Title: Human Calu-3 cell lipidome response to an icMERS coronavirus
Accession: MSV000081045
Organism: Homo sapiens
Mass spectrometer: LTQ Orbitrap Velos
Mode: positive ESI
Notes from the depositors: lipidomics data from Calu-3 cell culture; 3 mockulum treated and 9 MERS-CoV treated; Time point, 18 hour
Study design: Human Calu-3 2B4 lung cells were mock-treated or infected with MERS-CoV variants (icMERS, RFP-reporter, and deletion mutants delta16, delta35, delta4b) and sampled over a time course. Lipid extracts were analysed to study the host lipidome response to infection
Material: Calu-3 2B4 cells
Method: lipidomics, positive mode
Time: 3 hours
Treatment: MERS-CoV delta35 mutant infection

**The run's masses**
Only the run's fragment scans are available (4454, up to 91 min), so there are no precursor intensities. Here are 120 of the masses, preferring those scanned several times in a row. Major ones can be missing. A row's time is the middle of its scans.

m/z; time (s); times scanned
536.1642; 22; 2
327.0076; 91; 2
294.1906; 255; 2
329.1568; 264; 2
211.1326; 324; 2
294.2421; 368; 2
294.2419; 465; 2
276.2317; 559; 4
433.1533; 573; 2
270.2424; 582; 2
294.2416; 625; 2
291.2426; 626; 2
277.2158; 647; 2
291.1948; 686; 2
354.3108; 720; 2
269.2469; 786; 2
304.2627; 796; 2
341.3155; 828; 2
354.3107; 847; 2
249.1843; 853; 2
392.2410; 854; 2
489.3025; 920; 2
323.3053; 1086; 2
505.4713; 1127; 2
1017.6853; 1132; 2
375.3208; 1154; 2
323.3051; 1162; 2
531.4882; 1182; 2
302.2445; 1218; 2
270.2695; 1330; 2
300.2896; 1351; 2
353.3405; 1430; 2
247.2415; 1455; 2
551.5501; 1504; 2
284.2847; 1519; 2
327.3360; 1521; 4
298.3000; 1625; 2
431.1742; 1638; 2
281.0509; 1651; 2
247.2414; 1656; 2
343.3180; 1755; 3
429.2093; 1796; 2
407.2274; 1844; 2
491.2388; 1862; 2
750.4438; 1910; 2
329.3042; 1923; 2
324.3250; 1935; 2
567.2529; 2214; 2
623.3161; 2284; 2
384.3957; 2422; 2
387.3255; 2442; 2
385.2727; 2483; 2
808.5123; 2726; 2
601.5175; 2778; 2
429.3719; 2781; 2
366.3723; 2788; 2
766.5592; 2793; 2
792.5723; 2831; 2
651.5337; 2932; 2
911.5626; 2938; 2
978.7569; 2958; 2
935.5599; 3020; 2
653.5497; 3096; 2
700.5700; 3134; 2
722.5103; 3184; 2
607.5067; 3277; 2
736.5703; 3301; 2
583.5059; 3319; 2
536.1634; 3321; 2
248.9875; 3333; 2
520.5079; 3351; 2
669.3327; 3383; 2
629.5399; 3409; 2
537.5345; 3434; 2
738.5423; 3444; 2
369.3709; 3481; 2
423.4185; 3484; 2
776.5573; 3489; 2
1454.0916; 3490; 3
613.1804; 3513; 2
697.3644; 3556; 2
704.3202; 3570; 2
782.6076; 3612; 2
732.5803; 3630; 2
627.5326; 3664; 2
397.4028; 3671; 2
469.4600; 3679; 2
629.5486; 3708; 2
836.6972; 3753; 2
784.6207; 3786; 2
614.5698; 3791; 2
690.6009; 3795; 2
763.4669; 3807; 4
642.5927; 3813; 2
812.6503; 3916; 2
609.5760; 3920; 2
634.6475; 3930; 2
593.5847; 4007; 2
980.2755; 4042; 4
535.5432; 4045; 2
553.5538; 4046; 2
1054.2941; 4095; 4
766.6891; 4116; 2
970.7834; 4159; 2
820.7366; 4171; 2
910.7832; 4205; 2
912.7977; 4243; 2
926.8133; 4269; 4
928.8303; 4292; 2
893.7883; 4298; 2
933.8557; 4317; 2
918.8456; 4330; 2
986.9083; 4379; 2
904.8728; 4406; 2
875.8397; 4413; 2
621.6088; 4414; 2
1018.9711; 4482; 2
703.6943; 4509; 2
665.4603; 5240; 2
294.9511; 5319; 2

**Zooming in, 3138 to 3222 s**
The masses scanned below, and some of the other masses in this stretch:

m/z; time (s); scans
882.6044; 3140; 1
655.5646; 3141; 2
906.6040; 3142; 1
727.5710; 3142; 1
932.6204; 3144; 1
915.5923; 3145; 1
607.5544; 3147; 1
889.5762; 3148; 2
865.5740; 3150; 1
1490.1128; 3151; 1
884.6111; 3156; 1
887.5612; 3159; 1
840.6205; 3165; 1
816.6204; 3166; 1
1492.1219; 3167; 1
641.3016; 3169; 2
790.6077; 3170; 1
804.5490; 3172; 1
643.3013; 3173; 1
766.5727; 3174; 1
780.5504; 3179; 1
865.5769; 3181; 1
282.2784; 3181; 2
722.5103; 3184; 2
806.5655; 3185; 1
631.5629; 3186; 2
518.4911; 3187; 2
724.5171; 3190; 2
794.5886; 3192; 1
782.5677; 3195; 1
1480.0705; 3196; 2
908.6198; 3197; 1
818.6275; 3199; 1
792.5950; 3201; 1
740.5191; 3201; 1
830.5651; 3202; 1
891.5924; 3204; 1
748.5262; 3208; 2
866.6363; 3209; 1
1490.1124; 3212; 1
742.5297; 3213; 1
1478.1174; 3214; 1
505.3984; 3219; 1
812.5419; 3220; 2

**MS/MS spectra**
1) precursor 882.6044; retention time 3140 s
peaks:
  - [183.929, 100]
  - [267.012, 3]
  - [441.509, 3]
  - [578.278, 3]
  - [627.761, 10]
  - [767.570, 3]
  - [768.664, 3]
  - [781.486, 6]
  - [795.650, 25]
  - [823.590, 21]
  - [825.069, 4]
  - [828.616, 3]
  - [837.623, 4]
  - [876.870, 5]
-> Tentative composition C45H89NO13P+. Another ion of the same compound would help confirm this. Some main peaks are unassigned, so the spectrum may be mixed.

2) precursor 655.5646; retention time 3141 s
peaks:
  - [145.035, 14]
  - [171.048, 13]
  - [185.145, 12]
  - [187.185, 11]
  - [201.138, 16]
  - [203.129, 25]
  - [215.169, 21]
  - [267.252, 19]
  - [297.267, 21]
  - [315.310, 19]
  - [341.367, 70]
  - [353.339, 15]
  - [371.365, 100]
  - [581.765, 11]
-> Ion formula C43H75O4+; adduct and structure open. This scan alone may not settle the call.

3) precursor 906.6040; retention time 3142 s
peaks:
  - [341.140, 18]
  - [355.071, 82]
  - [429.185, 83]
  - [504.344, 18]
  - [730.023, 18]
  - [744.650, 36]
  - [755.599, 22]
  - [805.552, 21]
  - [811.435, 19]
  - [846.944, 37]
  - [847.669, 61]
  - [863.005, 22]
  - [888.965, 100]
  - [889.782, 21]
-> Tentative composition C47H89NO13P+. This scan alone may not settle the call.

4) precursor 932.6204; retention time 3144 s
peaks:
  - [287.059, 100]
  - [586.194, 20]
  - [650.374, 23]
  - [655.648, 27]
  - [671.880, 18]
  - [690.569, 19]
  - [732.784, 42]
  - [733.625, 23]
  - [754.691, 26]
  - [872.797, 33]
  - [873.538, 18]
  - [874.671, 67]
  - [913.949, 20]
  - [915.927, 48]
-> Tentative composition C49H91NO13P+. Some main peaks are unassigned, so the spectrum may be mixed.

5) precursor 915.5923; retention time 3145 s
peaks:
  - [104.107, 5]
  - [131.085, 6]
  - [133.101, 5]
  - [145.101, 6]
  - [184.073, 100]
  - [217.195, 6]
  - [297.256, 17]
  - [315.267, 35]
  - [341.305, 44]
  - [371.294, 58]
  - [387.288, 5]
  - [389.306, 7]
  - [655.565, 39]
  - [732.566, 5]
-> Fragments with one fitting formula: 145.101 C11H13+, 131.085 C10H11+, 104.107 C5H14NO+.

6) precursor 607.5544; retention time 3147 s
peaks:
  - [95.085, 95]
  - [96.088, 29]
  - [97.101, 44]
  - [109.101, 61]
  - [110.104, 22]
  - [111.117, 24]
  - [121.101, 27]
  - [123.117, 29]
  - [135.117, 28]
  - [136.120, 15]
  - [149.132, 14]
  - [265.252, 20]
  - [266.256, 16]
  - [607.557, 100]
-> Tentative composition C39H73O4+.

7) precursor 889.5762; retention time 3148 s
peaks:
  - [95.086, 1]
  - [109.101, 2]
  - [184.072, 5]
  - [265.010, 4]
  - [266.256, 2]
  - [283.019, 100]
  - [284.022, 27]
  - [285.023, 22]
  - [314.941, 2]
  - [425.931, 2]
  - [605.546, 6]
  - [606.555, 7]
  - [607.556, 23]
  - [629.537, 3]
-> Tentative composition C47H86O13P+. Another ion of the same compound would help confirm this.

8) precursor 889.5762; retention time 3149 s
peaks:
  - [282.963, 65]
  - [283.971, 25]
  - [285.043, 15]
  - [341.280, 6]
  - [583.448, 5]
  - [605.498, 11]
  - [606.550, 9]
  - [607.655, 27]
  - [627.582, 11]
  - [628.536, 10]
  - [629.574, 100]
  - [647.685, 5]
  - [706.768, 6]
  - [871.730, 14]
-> Tentative composition C47H86O13P+. Another ion of the same compound would help confirm this.

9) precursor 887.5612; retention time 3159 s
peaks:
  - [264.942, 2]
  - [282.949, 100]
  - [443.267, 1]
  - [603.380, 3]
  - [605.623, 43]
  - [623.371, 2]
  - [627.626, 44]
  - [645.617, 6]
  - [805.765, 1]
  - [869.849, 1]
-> Probably PI 36:1, C45H85O13P, as [M+Na]+. This scan alone may not settle the call. Estimated probability 0.75.
Fragment ions:
- 282.949 C6H4O11P+
- 605.623 C41H81O2+
- 627.626 C40H83O4+

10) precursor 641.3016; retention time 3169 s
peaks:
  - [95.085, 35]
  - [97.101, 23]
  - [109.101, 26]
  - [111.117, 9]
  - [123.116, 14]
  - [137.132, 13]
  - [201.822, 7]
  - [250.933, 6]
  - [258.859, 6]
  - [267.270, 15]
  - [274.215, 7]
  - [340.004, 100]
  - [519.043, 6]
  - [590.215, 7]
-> Fragments with one fitting formula: 137.132 C10H17+, 123.116 C9H15+, 111.117 C8H15+, 109.101 C8H13+, 97.101 C7H13+, 95.085 C7H11+.

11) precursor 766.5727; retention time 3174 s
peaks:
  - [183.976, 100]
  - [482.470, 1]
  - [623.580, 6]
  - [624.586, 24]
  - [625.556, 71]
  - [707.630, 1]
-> Tentative composition C44H81NO7P+. This scan alone may not settle the call. Estimated probability 0.72.
Fragment ions:
- 625.556 C42H73O3+ loss of C2H8NO4P

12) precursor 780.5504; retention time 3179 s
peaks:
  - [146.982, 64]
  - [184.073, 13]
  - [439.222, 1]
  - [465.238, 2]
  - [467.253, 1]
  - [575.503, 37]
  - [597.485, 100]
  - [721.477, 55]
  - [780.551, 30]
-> C42H80NNaO8P+; most likely C42H80NO8P as [M+Na]+. No structure assigned. Estimated probability 0.83. Class: Glycerophospholipids.
Fragment ions:
- 146.982 C2H5NaO4P+
- 575.503 C37H67O4+
- 721.477 C39H71NaO8P+ loss of C3H9N
- 780.551 precursor

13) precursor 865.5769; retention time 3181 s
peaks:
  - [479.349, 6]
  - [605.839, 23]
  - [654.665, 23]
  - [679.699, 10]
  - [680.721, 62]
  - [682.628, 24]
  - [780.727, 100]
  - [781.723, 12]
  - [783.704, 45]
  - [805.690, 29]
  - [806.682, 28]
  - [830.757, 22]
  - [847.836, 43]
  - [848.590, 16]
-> Tentative composition C45H86O13P+. Another ion of the same compound would help confirm this. Some main peaks are unassigned, so the spectrum may be mixed.

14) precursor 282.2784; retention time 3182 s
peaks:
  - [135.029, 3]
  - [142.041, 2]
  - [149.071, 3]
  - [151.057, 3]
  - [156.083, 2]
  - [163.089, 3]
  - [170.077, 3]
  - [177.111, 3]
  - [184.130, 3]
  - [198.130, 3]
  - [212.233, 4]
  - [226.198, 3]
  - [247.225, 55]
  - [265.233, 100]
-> Ion formula C18H36NO+; adduct and structure open. This scan alone may not settle the call. Some main peaks are unassigned, so the spectrum may be mixed.

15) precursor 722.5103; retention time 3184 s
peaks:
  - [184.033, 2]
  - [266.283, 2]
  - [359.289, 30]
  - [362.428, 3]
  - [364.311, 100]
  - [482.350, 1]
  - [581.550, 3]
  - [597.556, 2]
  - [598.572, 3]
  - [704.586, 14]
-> Ion formula C41H73NO7P+; adduct and structure open. Estimated probability 0.98. Class: Glycerophospholipids. This scan alone may not settle the call.

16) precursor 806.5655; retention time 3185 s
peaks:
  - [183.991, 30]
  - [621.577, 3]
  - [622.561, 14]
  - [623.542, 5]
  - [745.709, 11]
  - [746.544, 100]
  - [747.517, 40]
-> Tentative composition C46H81NO8P+. This scan alone may not settle the call.

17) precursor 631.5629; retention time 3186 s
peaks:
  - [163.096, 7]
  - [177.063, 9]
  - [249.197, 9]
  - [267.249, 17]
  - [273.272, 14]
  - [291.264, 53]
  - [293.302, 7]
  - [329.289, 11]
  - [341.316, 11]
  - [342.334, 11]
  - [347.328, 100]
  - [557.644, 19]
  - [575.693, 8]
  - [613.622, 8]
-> Tentative composition C41H75O4+. This scan alone may not settle the call.

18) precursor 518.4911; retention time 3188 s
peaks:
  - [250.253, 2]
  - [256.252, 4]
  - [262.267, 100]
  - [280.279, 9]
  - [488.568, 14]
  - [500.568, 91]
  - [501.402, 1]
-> Ion formula C34H64NO2+; adduct and structure open. This scan alone may not settle the call. Some main peaks are unassigned, so the spectrum may be mixed.

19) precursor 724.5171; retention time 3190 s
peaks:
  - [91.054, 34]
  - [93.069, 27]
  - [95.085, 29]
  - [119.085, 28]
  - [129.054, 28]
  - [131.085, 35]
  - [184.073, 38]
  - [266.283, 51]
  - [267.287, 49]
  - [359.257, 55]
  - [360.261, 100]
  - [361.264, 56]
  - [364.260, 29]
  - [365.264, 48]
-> Tentative composition C41H73NO7P+. What was isolated is the M+2 isotope of that ion. Estimated probability 0.86.

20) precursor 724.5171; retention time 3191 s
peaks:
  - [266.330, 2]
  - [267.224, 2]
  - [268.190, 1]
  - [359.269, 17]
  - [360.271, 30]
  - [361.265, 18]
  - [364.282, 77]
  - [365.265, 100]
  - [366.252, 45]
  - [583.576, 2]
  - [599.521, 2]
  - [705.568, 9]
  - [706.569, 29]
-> Tentative composition C41H73NO7P+. What was isolated is the M+2 isotope of that ion.

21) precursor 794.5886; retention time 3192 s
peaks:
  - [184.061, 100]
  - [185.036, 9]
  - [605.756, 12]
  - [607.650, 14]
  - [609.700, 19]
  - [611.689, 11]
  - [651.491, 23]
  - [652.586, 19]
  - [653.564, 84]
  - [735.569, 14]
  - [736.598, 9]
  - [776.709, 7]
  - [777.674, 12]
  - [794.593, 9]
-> Tentative composition C42H85NO10P+.

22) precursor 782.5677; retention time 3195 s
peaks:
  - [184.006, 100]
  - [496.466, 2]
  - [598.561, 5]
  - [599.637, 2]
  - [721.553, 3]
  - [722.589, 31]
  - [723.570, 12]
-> Tentative composition C44H81NO8P+. This scan alone may not settle the call.

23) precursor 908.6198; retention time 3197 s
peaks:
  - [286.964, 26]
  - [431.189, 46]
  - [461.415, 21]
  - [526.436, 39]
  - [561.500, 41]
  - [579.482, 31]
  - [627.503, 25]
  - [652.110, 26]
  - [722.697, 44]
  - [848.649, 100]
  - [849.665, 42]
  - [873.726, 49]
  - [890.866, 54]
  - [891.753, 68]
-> Tentative composition C47H91NO13P+. Another ion of the same compound would help confirm this.

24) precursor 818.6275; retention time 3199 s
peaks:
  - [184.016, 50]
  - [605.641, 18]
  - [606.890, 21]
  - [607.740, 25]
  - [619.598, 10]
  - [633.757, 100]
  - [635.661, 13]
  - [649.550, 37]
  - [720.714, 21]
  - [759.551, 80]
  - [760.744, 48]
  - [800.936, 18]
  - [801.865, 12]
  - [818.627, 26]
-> Tentative composition C52H84NO6+. Some main peaks are unassigned, so the spectrum may be mixed.

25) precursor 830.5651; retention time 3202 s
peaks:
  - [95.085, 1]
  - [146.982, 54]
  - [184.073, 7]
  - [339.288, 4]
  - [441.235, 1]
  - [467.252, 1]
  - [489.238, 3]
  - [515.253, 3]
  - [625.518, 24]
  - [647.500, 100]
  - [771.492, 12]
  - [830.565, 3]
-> C46H82NNaO8P+; most likely C46H82NO8P as [M+Na]+. No structure assigned. Estimated probability 0.78.
Fragment ions:
- 146.982 C2H5NaO4P+
- 339.288 C21H39O3+
- 771.492 C43H73NaO8P+ loss of C3H9N
- 830.565 precursor

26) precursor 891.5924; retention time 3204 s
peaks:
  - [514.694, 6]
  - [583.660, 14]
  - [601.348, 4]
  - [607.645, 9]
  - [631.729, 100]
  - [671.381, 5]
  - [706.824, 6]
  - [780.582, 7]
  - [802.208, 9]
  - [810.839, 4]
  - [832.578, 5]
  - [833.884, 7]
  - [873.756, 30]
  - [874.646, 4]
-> Tentative composition C47H88O13P+. This scan alone may not settle the call. Some main peaks are unassigned, so the spectrum may be mixed.

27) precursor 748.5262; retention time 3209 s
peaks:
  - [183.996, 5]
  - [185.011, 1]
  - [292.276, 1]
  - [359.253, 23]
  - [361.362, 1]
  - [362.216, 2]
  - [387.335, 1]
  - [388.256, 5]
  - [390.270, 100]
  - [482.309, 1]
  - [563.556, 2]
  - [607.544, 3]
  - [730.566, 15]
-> Tentative composition C43H75NO7P+. This scan alone may not settle the call.

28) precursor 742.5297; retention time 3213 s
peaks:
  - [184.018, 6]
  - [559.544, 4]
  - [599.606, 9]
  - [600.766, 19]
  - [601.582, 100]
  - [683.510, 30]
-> Tentative composition C41H75NO8P+. What was isolated is the M+2 isotope of that ion.

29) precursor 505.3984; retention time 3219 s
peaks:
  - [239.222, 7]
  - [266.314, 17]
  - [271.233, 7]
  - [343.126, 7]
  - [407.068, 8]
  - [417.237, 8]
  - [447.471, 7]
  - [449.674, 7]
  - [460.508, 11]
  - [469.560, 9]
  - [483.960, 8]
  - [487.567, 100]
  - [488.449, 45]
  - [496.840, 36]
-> Tentative composition C30H53N2O4+. This scan alone may not settle the call.

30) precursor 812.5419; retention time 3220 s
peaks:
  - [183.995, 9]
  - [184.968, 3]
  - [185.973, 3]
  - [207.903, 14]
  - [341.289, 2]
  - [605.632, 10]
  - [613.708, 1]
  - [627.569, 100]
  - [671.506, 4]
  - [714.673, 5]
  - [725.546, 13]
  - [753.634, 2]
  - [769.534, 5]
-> Tentative composition C44H79NO10P+. Estimated probability 0.61.
Fragment ions:
- 627.569 C42H75O3+ loss of C2H4NO7P
- 725.546 C42H78O7P+ loss of C2HNO3
- 769.534 C43H78O9P+ loss of HNCO

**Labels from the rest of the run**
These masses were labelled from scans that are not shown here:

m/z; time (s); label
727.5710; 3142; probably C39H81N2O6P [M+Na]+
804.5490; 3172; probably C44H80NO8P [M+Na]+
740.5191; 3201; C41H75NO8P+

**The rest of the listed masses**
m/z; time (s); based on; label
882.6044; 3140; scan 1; tentatively C45H89NO13P+ (the spectrum may be mixed)
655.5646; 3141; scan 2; probably C43H75O4+
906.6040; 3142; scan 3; tentatively C47H89NO13P+
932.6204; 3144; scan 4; tentatively C49H91NO13P+ (the spectrum may be mixed)
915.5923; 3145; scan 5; unknown
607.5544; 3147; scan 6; perhaps an isotope peak of C39H73O4+
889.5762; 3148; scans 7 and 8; tentatively C47H86O13P+
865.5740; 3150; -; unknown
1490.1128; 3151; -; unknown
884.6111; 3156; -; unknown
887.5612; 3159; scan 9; likely PI 36:1, C45H85O13P [M+Na]+
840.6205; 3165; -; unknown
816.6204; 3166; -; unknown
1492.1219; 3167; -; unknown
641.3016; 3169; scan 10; unknown
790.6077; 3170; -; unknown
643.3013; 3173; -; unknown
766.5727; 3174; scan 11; tentatively C44H81NO7P+
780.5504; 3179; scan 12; probably C42H80NO8P [M+Na]+
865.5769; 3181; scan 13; tentatively C45H86O13P+ (the spectrum may be mixed)
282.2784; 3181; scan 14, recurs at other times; probably C18H36NO+ (the spectrum may be mixed) (perhaps background, or a peak's tail)
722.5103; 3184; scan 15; probably C41H73NO7P+
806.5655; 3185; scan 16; tentatively C46H81NO8P+
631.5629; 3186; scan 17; tentatively C41H75O4+
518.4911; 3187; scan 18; probably C34H64NO2+ (the spectrum may be mixed)
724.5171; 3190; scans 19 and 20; perhaps an isotope peak of C41H73NO7P+
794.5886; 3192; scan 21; tentatively C42H85NO10P+
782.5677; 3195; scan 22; tentatively C44H81NO8P+
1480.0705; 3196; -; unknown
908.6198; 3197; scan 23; tentatively C47H91NO13P+
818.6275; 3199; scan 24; tentatively C52H84NO6+ (the spectrum may be mixed)
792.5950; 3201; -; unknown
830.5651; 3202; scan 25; probably C46H82NO8P [M+Na]+
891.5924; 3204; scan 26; tentatively C47H88O13P+ (the spectrum may be mixed)
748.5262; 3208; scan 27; tentatively C43H75NO7P+
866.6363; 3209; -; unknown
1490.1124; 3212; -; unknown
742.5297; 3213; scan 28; perhaps an isotope peak of C41H75NO8P+
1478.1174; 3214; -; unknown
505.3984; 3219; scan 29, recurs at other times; tentatively C30H53N2O4+ (perhaps background, or a peak's tail)
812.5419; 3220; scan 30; tentatively C44H79NO10P+